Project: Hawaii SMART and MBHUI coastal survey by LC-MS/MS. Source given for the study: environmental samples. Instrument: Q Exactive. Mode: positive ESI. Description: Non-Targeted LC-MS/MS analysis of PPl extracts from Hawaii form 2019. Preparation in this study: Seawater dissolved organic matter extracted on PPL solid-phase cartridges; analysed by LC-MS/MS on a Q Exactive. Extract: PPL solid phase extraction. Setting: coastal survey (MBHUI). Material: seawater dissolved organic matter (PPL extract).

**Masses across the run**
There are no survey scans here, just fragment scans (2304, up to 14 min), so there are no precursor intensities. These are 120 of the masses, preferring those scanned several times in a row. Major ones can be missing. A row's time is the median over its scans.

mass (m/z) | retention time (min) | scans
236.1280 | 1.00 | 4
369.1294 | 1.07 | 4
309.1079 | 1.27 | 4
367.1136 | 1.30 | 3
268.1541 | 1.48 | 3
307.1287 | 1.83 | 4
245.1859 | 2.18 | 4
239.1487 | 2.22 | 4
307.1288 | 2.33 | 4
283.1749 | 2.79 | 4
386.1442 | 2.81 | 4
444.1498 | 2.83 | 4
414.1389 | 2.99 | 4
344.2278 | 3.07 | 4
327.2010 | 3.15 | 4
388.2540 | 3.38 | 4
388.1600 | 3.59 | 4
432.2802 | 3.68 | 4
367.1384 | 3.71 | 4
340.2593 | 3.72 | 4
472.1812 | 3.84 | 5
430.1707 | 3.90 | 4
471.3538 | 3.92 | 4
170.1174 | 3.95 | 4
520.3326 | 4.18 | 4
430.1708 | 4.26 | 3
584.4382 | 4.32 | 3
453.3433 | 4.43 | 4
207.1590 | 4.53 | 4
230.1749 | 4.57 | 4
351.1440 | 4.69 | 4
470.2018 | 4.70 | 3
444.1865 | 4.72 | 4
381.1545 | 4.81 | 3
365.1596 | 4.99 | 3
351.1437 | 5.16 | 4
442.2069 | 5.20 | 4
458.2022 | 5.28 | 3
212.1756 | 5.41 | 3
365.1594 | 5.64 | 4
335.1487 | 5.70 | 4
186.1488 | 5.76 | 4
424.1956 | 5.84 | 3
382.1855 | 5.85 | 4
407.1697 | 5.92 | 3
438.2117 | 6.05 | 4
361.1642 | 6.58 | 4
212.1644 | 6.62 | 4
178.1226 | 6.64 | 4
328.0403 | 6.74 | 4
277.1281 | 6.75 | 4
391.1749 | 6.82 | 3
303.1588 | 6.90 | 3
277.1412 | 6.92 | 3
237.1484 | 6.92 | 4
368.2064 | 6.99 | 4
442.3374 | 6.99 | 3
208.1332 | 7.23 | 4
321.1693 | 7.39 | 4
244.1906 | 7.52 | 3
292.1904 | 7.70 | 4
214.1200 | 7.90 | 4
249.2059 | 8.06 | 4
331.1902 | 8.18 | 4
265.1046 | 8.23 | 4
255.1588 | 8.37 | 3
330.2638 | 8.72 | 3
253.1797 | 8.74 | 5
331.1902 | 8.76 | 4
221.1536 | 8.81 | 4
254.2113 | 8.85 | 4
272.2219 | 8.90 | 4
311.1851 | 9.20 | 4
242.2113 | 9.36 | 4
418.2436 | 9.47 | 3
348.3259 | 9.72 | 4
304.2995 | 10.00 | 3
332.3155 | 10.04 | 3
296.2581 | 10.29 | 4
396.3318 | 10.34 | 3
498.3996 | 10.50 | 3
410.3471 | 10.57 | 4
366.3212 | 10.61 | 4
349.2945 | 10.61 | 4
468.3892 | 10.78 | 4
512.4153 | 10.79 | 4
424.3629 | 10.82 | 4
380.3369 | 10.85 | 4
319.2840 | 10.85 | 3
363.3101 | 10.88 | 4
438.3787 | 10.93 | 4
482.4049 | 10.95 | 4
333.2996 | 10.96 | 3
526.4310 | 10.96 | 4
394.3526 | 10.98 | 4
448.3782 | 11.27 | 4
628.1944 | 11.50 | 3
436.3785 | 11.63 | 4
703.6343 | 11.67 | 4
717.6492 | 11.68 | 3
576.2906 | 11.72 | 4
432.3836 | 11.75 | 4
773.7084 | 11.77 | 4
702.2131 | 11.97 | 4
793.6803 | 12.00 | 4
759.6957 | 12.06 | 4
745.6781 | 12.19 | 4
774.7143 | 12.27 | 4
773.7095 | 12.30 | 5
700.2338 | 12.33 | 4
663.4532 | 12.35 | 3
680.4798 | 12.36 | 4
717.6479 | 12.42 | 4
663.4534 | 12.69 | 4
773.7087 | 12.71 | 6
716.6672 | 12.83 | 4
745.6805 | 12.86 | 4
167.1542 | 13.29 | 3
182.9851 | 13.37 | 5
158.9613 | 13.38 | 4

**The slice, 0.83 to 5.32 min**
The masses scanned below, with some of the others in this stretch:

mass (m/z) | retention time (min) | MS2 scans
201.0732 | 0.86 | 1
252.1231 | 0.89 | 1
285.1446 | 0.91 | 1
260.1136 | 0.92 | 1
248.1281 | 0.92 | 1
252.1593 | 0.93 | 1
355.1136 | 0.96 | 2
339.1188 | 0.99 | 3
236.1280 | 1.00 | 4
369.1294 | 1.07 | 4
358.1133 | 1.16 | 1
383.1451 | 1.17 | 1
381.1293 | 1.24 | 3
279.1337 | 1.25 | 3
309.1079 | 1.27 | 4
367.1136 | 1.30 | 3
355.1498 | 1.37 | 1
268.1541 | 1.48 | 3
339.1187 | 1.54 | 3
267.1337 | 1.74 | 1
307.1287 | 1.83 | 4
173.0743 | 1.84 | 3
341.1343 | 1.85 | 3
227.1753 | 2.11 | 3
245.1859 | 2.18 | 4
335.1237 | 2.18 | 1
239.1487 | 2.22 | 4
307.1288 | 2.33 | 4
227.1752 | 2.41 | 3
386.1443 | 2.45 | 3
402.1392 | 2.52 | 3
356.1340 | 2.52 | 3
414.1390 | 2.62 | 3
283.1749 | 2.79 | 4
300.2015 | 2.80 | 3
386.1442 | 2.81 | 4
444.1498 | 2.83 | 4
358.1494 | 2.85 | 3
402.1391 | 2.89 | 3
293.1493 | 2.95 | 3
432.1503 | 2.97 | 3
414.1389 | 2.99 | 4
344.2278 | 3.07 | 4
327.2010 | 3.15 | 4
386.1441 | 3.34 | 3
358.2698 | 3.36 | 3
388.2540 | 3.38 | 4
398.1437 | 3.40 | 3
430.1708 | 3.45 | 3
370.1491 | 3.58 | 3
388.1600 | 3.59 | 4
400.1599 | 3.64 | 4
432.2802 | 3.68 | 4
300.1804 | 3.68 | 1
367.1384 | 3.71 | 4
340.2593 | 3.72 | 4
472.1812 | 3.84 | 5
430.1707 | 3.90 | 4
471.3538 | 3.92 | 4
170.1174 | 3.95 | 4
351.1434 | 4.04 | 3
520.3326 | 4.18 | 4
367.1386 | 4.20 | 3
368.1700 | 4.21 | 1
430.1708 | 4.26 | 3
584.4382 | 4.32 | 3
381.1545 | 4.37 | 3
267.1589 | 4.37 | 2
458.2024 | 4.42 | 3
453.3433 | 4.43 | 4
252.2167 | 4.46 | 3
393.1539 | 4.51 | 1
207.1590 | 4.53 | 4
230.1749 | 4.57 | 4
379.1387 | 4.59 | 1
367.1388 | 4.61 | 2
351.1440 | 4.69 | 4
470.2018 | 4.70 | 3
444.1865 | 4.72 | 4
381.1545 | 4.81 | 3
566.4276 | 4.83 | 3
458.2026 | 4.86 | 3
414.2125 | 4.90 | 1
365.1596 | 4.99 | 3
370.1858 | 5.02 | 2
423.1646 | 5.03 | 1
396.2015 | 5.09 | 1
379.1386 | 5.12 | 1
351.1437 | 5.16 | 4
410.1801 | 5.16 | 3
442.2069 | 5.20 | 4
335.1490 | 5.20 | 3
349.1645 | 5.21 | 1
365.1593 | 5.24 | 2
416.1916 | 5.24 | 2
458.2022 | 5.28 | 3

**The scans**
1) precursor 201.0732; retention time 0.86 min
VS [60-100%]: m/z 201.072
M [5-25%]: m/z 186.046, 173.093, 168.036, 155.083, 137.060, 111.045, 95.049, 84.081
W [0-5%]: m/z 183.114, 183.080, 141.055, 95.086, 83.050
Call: No confident match or formula.

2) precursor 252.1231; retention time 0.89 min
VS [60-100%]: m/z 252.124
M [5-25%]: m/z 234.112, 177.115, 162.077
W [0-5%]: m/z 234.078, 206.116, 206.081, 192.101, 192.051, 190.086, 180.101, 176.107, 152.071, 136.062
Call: Ion formula C13H18NO4+; adduct and structure open.

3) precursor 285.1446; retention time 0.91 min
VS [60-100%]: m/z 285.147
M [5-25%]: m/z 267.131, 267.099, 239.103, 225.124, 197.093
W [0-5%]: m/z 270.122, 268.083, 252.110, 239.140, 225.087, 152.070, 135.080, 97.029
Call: Ion formula C13H21N2O5+; adduct and structure open. This ion alone may not settle the call.
Peaks:
285.147 = precursor
270.122 = C12H18N2O5+•
252.110 = C12H16N2O4+•
239.140 = C12H19N2O3+ loss of CH2O2
239.103 = C11H15N2O4+ loss of C2H6O
225.124 = C11H17N2O3+ loss of C2H4O2
225.087 = C10H13N2O4+ loss of C3H8O
197.093 = C9H13N2O3+ loss of C4H8O2
152.070 = C8H10NO2+
135.080 = C9H11O+
97.029 = C5H5O2+

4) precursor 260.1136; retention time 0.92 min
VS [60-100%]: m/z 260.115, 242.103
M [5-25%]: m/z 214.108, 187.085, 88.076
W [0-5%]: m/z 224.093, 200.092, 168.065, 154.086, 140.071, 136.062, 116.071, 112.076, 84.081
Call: C12H14N5O2+; most likely C12H13N5O2 as [M+H]+. No structure assigned.

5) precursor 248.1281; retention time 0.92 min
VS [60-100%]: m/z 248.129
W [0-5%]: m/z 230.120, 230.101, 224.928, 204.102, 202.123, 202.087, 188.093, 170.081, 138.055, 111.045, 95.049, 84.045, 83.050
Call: Best ion formula, uncertain: C14H18NO3+. This ion alone may not settle the call.
Peaks:
248.129 = precursor
204.102 = C12H14NO2+ loss of C2H4O
202.123 = C13H16NO+ loss of CH2O2
202.087 = C12H12NO2+ loss of C2H6O
170.081 = C8H12NO3+ loss of C6H6
138.055 = C7H8NO2+
111.045 = C6H7O2+
95.049 = C6H7O+
84.045 = C4H6NO+
83.050 = C5H7O+

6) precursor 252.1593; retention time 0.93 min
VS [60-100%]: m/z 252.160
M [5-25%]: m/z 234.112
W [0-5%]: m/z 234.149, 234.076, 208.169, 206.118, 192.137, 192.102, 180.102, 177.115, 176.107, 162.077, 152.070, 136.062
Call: Ion formula C14H22NO3+; adduct and structure open. This ion alone may not settle the call.

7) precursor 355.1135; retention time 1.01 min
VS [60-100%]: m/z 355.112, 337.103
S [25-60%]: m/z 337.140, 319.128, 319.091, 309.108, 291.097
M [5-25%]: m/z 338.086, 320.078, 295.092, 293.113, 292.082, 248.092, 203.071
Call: C15H19N2O8+; most likely C15H18N2O8 as [M+H]+. No structure assigned.

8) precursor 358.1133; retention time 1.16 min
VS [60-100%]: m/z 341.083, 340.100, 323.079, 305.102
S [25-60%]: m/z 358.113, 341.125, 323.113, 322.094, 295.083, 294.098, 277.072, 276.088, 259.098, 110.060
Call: Precursor loses 2 H2O to 322.094, CH2O2 + H2O to 294.098. Small ions: 110.060 C6H8NO+.

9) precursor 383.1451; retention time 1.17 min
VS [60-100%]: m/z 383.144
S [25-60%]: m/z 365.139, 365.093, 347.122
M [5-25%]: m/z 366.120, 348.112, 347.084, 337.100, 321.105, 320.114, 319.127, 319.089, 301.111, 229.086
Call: Precursor loses NH3 to 366.120.

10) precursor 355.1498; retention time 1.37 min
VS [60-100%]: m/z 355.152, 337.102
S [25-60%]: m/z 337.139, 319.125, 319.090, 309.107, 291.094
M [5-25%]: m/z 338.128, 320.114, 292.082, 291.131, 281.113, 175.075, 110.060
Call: Best ion formula, uncertain: C16H23N2O7+. This ion alone may not settle the call.
Peaks:
355.152 = precursor
337.139 = C16H21N2O6+ loss of H2O
320.114 = C16H18NO6+ loss of H2O + NH3
292.082 = C14H14NO6+
281.113 = C13H17N2O5+ loss of C3H6O2
175.075 = C11H11O2+
110.060 = C6H8NO+

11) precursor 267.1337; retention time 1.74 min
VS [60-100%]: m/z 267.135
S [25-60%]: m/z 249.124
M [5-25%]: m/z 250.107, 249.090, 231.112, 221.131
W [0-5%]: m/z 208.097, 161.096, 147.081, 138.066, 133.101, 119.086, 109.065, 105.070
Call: Best ion formula, uncertain: C13H19N2O4+.
Peaks:
267.135 = precursor
249.124 = C13H17N2O3+ loss of H2O
208.097 = C11H14NO3+ loss of C2H5NO
161.096 = C11H13O+
147.081 = C10H11O+
133.101 = C10H13+
119.086 = C9H11+
109.065 = C7H9O+
105.070 = C8H9+

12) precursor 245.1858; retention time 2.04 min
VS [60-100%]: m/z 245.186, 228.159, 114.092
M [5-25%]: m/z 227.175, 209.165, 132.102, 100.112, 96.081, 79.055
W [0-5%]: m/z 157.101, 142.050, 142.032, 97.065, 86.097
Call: [M+H]+ of C12H24N2O3; best candidate, uncertain: N-(6-aminohexanoyl)-6-aminohexanoic acid, NCCCCCC(=O)NCCCCCC(=O)O. Class: Fatty Acyls.
Peaks:
245.186 = precursor
228.159 = C12H22NO3+ loss of NH3
227.175 = C12H23N2O2+ loss of H2O
209.165 = C12H21N2O+ loss of 2 H2O
132.102 = C6H14NO2+
114.092 = C6H12NO+
100.112 = C6H14N+
97.065 = C6H9O+
96.081 = C6H10N+
86.097 = C5H12N+
79.055 = C6H7+
Chance of each structure for C12H24N2O3 [M+H]+:
0.55 N-(6-aminohexanoyl)-6-aminohexanoic acid, NCCCCCC(=O)NCCCCCC(=O)O
0.45 not listed

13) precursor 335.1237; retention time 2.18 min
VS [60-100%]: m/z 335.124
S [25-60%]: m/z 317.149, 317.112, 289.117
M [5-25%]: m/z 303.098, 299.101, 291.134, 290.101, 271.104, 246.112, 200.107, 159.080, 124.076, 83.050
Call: Best ion formula, uncertain: C16H19N2O6+.
Peaks:
335.124 = precursor
303.098 = C15H15N2O5+ loss of CH4O
291.134 = C15H19N2O4+ loss of CO2
246.112 = C14H16NO3+ loss of C2H3NO3
200.107 = C13H14NO+
124.076 = C7H10NO+
83.050 = C5H7O+

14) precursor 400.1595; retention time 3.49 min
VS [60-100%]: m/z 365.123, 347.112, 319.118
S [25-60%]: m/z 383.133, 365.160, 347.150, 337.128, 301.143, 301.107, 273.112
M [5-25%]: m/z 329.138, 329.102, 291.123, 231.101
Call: C18H26NO9+; most likely C18H22O9 as [M+NH4]+. No structure assigned.
Peaks:
347.112 = C18H19O7+ loss of 2 H2O + NH3
337.128 = C17H21O7+ loss of CH5NO2
329.102 = C18H17O6+
319.118 = C17H19O6+
291.123 = C16H19O5+
273.112 = C16H17O4+
231.101 = C14H15O3+

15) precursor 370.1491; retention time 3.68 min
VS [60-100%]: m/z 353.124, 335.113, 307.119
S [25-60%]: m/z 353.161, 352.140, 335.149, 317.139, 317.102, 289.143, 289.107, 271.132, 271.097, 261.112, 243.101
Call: Ion formula C17H24NO8+; adduct and structure open.
Peaks:
353.124 = C17H21O8+ loss of NH3
352.140 = C17H22NO7+ loss of H2O
335.113 = C17H19O7+ loss of H2O + NH3
317.102 = C17H17O6+ loss of 2 H2O + NH3
307.119 = C16H19O6+ loss of CH5NO2
289.107 = C16H17O5+
271.097 = C16H15O4+
261.112 = C15H17O4+

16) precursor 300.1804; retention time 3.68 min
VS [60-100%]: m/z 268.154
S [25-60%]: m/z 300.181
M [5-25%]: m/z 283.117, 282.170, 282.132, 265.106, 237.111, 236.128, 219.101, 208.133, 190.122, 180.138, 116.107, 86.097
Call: Ion formula C15H26NO5+; adduct and structure open.
Peaks:
300.181 = precursor
268.154 = C14H22NO4+ loss of CH4O
236.128 = C13H18NO3+
219.101 = C13H15O3+
208.133 = C12H18NO2+ loss of C3H8O3
190.122 = C12H16NO+
180.138 = C11H18NO+
116.107 = C6H14NO+
86.097 = C5H12N+

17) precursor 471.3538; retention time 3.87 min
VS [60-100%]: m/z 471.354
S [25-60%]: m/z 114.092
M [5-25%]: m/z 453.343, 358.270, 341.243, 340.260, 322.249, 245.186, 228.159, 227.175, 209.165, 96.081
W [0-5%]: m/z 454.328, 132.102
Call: [M+H]+ of C24H46N4O5, probably NCCCCCC(=O)NCCCCCC(=O)NCCCCCC(=O)NCCCCCC(=O)O. Class: Fatty Acyls.
Peaks:
471.354 = precursor
454.328 = C24H44N3O5+ loss of NH3
453.343 = C24H45N4O4+ loss of H2O
358.270 = C18H36N3O4+ (*NCCCCCC(=O)NCCCCCC(=O)NCCCCCC(=O)O)
341.243 = C18H33N2O4+ (*CCCCCC(=O)NCCCCCC(=O)NCCCCCC(=O)O)
340.260 = C18H34N3O3+ (*C(=O)CCCCCNC(=O)CCCCCNC(=O)CCCCCN)
245.186 = C12H25N2O3+ (*NCCCCCC(=O)NCCCCCC(=O)O)
228.159 = C12H22NO3+ (*CCCCCC(=O)NCCCCCC(=O)O)
227.175 = C12H23N2O2+ (*C(=O)CCCCCNC(=O)CCCCCN)
209.165 = C12H21N2O+
132.102 = C6H14NO2+ (*NCCCCCC(=O)O)
114.092 = C6H12NO+ (*C(=O)CCCCCN)
96.081 = C6H10N+
Chance of each structure for C24H46N4O5 [M+H]+:
0.77 NCCCCCC(=O)NCCCCCC(=O)NCCCCCC(=O)NCCCCCC(=O)O
0.23 not listed

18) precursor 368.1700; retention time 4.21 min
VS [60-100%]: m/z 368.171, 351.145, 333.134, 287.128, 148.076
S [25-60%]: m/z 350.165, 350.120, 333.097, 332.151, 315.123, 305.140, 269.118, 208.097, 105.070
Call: Ion formula C18H26NO7+; adduct and structure open.
Peaks:
368.171 = precursor
351.145 = C18H23O7+ loss of NH3
333.134 = C18H21O6+ loss of H2O + NH3
315.123 = C18H19O5+ loss of 2 H2O + NH3
305.140 = C17H21O5+ loss of CH5NO2
287.128 = C17H19O4+
269.118 = C17H17O3+
208.097 = C11H14NO3+
105.070 = C8H9+

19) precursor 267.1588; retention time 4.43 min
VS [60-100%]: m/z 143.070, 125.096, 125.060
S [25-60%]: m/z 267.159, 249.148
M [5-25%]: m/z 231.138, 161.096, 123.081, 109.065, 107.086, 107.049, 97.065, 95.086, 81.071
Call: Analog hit: 7-oxabicyclo[4.1.0]hept-3-ylmethyl7-oxabicyclo[4.1.0]heptane-3-carboxylate | O=C(OCC1CCC2OC2C1)C1CCC2OC2C1 | [M+H]+ | delta +14.0157 | +CH2. Formula C15H22O4, [M+H]+. The formula is firmer than the structure.
Peaks:
267.159 = precursor
231.138 = C15H19O2+ loss of 2 H2O
143.070 = C7H11O3+
125.096 = C8H13O+
125.060 = C7H9O2+
123.081 = C8H11O+
109.065 = C7H9O+
107.086 = C8H11+
107.049 = C7H7O+
97.065 = C6H9O+
95.086 = C7H11+
81.071 = C6H9+

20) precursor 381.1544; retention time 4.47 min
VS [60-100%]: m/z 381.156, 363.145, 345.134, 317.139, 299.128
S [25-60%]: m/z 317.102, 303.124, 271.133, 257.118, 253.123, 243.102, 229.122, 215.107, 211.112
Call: Ion formula C19H25O8+; adduct and structure open.
Peaks:
381.156 = precursor
363.145 = C19H23O7+ loss of H2O
345.134 = C19H21O6+ loss of 2 H2O
317.139 = C18H21O5+ loss of CH2O2 + H2O
303.124 = C17H19O5+ loss of C2H6O3
299.128 = C18H19O4+
271.133 = C17H19O3+
257.118 = C16H17O3+
253.123 = C17H17O2+
243.102 = C15H15O3+
215.107 = C14H15O2+
211.112 = C15H15O+

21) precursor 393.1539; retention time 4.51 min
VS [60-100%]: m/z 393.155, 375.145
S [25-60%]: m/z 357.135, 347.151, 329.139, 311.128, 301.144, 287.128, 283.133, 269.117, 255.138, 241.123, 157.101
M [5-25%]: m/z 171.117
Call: Ion formula C20H25O8+; adduct and structure open.
Peaks:
393.155 = precursor
375.145 = C20H23O7+ loss of H2O
357.135 = C20H21O6+ loss of 2 H2O
347.151 = C19H23O6+ loss of CH2O2
329.139 = C19H21O5+ loss of CH2O2 + H2O
311.128 = C19H19O4+
301.144 = C18H21O4+ loss of C2H4O4
287.128 = C17H19O4+
283.133 = C18H19O3+
269.117 = C17H17O3+
255.138 = C17H19O2+
241.123 = C16H17O2+
171.117 = C13H15+
157.101 = C12H13+

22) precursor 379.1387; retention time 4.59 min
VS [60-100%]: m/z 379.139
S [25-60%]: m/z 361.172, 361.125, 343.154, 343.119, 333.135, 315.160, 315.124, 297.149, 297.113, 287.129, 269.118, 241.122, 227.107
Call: Ion formula C19H23O8+; adduct and structure open.
Peaks:
379.139 = precursor
343.119 = C19H19O6+ loss of 2 H2O
333.135 = C18H21O6+ loss of CH2O2
315.124 = C18H19O5+ loss of CH2O2 + H2O
297.113 = C18H17O4+
287.129 = C17H19O4+ loss of C2H4O4
269.118 = C17H17O3+
241.122 = C16H17O2+
227.107 = C15H15O2+

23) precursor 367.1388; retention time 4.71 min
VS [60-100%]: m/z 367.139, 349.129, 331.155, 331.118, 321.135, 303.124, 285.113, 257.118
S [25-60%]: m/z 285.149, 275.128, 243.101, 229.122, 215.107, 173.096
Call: Ion formula C18H23O8+; adduct and structure open.
Peaks:
367.139 = precursor
349.129 = C18H21O7+ loss of H2O
331.118 = C18H19O6+ loss of 2 H2O
321.135 = C17H21O6+ loss of CH2O2
303.124 = C17H19O5+ loss of CH2O2 + H2O
285.113 = C17H17O4+
275.128 = C16H19O4+ loss of C2H4O4
257.118 = C16H17O3+
243.101 = C15H15O3+
229.122 = C15H17O2+
215.107 = C14H15O2+
173.096 = C12H13O+

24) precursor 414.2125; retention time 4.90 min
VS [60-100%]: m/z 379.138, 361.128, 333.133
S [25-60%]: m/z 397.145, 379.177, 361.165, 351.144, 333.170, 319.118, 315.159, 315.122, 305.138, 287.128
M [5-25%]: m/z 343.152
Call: C20H32NO8+; most likely C20H28O8 as [M+NH4]+. No structure assigned.

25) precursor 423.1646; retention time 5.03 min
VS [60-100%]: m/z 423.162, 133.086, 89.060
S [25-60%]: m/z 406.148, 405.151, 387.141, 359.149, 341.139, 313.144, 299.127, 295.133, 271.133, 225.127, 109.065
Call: Precursor loses CH2O2 + H2O to 359.149. Small ions: 133.086 C6H13O3+, 109.065 C7H9O+, 89.060 C4H9O2+.

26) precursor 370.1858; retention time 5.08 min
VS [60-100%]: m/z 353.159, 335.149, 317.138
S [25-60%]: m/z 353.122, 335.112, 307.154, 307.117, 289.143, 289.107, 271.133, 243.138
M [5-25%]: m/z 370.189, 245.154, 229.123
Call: C18H28NO7+; most likely C18H24O7 as [M+NH4]+. No structure assigned.
Peaks:
370.189 = precursor
353.159 = C18H25O7+ loss of NH3
335.149 = C18H23O6+ loss of H2O + NH3
317.138 = C18H21O5+ loss of 2 H2O + NH3
307.117 = C16H19O6+
289.143 = C17H21O4+
289.107 = C16H17O5+
271.133 = C17H19O3+
245.154 = C16H21O2+
243.138 = C16H19O2+
229.123 = C15H17O2+

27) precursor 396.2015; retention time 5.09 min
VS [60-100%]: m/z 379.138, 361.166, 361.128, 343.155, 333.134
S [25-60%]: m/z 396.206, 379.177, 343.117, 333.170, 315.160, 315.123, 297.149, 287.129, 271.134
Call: C20H30NO7+; most likely C20H26O7 as [M+NH4]+. No structure assigned.
Peaks:
396.206 = precursor
379.177 = C20H27O7+ loss of NH3
361.166 = C20H25O6+ loss of H2O + NH3
343.155 = C20H23O5+ loss of 2 H2O + NH3
333.170 = C19H25O5+ loss of CH5NO2
333.134 = C18H21O6+
315.160 = C19H23O4+
315.123 = C18H19O5+
297.149 = C19H21O3+
287.129 = C17H19O4+
271.134 = C17H19O3+

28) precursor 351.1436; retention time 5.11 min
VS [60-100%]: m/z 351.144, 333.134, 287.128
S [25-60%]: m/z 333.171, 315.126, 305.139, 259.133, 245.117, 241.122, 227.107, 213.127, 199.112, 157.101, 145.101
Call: Ion formula C18H23O7+; adduct and structure open.
Peaks:
351.144 = precursor
333.134 = C18H21O6+ loss of H2O
305.139 = C17H21O5+ loss of CH2O2
287.128 = C17H19O4+ loss of CH2O2 + H2O
259.133 = C16H19O3+ loss of C2H4O4
241.122 = C16H17O2+
227.107 = C15H15O2+
213.127 = C15H17O+
199.112 = C14H15O+
157.101 = C12H13+
145.101 = C11H13+

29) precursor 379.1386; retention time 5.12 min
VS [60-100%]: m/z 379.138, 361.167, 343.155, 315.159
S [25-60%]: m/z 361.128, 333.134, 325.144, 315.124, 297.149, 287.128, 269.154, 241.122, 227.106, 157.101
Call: Ion formula C19H23O8+; adduct and structure open.
Peaks:
379.138 = precursor
333.134 = C18H21O6+ loss of CH2O2
315.124 = C18H19O5+ loss of CH2O2 + H2O
287.128 = C17H19O4+ loss of C2H4O4
241.122 = C16H17O2+
227.106 = C15H15O2+
157.101 = C12H13+

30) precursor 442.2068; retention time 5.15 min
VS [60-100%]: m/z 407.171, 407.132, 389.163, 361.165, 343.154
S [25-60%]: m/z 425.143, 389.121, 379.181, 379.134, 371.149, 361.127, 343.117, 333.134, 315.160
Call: C21H32NO9+; most likely C21H28O9 as [M+NH4]+. No structure assigned.
Peaks:
407.171 = C21H27O8+ loss of H2O + NH3
371.149 = C21H23O6+
361.165 = C20H25O6+
343.154 = C20H23O5+
333.134 = C18H21O6+
315.160 = C19H23O4+

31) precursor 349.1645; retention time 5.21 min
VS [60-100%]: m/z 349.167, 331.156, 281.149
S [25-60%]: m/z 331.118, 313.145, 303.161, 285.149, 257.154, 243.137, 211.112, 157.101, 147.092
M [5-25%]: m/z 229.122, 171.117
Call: C19H25O6+; most likely C19H24O6 as [M+H]+. No structure assigned.
Peaks:
349.167 = precursor
331.156 = C19H23O5+ loss of H2O
313.145 = C19H21O4+ loss of 2 H2O
303.161 = C18H23O4+ loss of CH2O2
285.149 = C18H21O3+ loss of CH2O2 + H2O
257.154 = C17H21O2+ loss of C2H4O4
211.112 = C15H15O+
171.117 = C13H15+
157.101 = C12H13+

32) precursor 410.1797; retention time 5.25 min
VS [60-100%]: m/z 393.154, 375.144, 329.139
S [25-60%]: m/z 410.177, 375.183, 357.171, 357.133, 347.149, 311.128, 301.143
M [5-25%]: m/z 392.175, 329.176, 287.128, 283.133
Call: C20H28NO8+; most likely C20H24O8 as [M+NH4]+. No structure assigned.
Peaks:
375.144 = C20H23O7+ loss of H2O + NH3
357.133 = C20H21O6+ loss of 2 H2O + NH3
329.139 = C19H21O5+
311.128 = C19H19O4+
301.143 = C18H21O4+
287.128 = C17H19O4+
283.133 = C18H19O3+

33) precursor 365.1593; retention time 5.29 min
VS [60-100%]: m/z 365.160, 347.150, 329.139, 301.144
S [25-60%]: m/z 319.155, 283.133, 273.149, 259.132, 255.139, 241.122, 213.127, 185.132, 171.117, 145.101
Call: Ion formula C19H25O7+; adduct and structure open.
Peaks:
365.160 = precursor
347.150 = C19H23O6+ loss of H2O
329.139 = C19H21O5+ loss of 2 H2O
319.155 = C18H23O5+ loss of CH2O2
301.144 = C18H21O4+ loss of CH2O2 + H2O
283.133 = C18H19O3+
273.149 = C17H21O3+ loss of C2H4O4
255.139 = C17H19O2+
213.127 = C15H17O+
185.132 = C14H17+
171.117 = C13H15+
145.101 = C11H13+

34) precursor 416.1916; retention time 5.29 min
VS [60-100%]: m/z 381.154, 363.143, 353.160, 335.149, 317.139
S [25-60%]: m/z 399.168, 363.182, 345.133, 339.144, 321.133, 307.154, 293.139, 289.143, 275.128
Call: Ion formula C19H30NO9+; adduct and structure open.
Peaks:
353.160 = C18H25O7+ loss of CH5NO2
345.133 = C19H21O6+
339.144 = C17H23O7+ loss of C2H7NO2
335.149 = C18H23O6+
321.133 = C17H21O6+
317.139 = C18H21O5+
307.154 = C17H23O5+
293.139 = C16H21O5+
275.128 = C16H19O4+

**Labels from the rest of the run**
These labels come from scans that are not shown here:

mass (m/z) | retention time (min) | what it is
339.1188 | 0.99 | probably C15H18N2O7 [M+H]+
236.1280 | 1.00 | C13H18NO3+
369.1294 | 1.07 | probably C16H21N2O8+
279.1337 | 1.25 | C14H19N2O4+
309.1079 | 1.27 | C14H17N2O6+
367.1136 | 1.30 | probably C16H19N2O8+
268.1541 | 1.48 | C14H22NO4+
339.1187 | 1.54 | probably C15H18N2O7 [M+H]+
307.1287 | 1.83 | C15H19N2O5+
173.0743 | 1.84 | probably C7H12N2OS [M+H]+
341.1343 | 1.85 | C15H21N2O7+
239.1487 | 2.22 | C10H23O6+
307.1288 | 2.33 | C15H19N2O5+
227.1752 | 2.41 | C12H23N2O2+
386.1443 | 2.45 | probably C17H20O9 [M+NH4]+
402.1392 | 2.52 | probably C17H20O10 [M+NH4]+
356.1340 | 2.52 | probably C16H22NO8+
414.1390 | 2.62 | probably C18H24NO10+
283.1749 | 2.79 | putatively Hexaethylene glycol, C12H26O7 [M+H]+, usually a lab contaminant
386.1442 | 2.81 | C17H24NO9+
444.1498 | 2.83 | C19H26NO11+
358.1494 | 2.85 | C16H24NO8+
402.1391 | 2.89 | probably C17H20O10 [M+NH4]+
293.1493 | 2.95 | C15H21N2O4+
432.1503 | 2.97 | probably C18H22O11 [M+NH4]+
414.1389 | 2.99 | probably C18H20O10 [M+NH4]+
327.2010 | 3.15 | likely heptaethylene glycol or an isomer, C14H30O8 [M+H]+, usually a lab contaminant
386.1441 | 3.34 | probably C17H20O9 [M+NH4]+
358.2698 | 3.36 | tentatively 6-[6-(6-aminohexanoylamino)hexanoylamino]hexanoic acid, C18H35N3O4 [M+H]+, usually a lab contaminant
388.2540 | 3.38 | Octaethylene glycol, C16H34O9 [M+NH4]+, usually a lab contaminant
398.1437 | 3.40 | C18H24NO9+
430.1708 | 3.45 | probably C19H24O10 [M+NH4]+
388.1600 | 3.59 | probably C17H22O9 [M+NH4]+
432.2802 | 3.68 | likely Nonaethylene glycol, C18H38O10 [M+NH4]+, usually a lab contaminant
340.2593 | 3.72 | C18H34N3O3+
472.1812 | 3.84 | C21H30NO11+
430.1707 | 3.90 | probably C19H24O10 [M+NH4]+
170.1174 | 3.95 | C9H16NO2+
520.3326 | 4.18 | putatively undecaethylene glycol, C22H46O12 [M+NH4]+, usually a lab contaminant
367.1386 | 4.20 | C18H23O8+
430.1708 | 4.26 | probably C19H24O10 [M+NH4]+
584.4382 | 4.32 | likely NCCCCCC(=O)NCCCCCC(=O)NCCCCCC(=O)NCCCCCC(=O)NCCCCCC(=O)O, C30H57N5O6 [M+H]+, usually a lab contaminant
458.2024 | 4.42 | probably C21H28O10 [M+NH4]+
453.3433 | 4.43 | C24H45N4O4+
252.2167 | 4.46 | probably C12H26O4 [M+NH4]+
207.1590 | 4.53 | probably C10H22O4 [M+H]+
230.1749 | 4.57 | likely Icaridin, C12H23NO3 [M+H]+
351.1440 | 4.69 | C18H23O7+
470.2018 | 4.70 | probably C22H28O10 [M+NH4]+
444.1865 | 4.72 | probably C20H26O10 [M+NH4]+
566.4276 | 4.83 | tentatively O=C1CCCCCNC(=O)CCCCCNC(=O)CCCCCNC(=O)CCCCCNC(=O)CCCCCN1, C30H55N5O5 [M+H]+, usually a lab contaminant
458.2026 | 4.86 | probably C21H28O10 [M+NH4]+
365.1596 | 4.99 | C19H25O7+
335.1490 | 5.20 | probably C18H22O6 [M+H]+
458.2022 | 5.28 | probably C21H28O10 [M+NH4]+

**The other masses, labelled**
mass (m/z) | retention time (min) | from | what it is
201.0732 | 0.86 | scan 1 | unknown
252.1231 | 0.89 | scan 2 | probably C13H18NO4+
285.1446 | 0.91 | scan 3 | probably C13H21N2O5+
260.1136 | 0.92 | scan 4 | probably C12H13N5O2 [M+H]+
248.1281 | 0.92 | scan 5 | tentatively C14H18NO3+
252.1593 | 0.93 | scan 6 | probably C14H22NO3+
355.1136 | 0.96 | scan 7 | probably C15H18N2O8 [M+H]+
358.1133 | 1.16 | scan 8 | unknown
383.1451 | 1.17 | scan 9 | unknown
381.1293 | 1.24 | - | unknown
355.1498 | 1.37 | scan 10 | tentatively C16H23N2O7+
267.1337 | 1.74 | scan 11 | tentatively C13H19N2O4+
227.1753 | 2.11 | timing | probably [M+H-H2O]+ of the molecule that gives 245.1859 (tentatively N-(6-aminohexanoyl)-6-aminohexanoic acid), usually a lab contaminant
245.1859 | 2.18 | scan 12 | tentatively N-(6-aminohexanoyl)-6-aminohexanoic acid, C12H24N2O3 [M+H]+, usually a lab contaminant
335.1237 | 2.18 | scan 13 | tentatively C16H19N2O6+
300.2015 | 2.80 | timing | probably [M+NH4]+ of the molecule that gives 283.1749 (putatively Hexaethylene glycol), usually a lab contaminant
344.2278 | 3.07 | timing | probably [M+NH4]+ of the molecule that gives 327.2010 (likely heptaethylene glycol or an isomer), usually a lab contaminant
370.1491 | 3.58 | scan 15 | C17H24NO8+
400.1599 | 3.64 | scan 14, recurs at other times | probably C18H22O9 [M+NH4]+ (perhaps background, or a peak's tail)
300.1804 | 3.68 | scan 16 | C15H26NO5+
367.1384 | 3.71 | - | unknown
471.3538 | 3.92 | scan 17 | likely NCCCCCC(=O)NCCCCCC(=O)NCCCCCC(=O)NCCCCCC(=O)O, C24H46N4O5 [M+H]+, usually a lab contaminant
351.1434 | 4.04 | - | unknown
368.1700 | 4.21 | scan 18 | C18H26NO7+
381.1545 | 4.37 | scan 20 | C19H25O8+
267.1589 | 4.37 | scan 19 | probably C15H22O4 [M+H]+
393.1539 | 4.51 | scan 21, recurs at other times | C20H25O8+ (perhaps background, or a peak's tail)
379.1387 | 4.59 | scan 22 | C19H23O8+
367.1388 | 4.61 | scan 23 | C18H23O8+
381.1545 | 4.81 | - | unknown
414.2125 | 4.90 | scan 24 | probably C20H28O8 [M+NH4]+
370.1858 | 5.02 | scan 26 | probably C18H24O7 [M+NH4]+
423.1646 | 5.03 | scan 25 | unknown
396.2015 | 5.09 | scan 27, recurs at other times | probably C20H26O7 [M+NH4]+ (perhaps background, or a peak's tail)
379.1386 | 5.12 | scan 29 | C19H23O8+
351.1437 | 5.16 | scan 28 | C18H23O7+
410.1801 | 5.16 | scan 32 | probably C20H24O8 [M+NH4]+
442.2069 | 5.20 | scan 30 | probably C21H28O9 [M+NH4]+
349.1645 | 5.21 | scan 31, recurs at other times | probably C19H24O6 [M+H]+ (perhaps background, or a peak's tail)
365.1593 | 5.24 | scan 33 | C19H25O7+
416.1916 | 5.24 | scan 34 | C19H30NO9+

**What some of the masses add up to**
- At 2.18 min, 2 masses probably come from one molecule, tentatively N-(6-aminohexanoyl)-6-aminohexanoic acid (C12H24N2O3), usually a lab contaminant: 245.1859 [M+H]+ and 227.1753 [M+H-H2O]+.
- At 2.79 min, 2 masses probably come from one molecule, putatively Hexaethylene glycol (C12H26O7), usually a lab contaminant: 283.1749 [M+H]+ and 300.2015 [M+NH4]+.
- At 3.15 min, 2 masses probably come from one molecule, likely heptaethylene glycol or an isomer (C14H30O8), usually a lab contaminant: 327.2010 [M+H]+ and 344.2278 [M+NH4]+.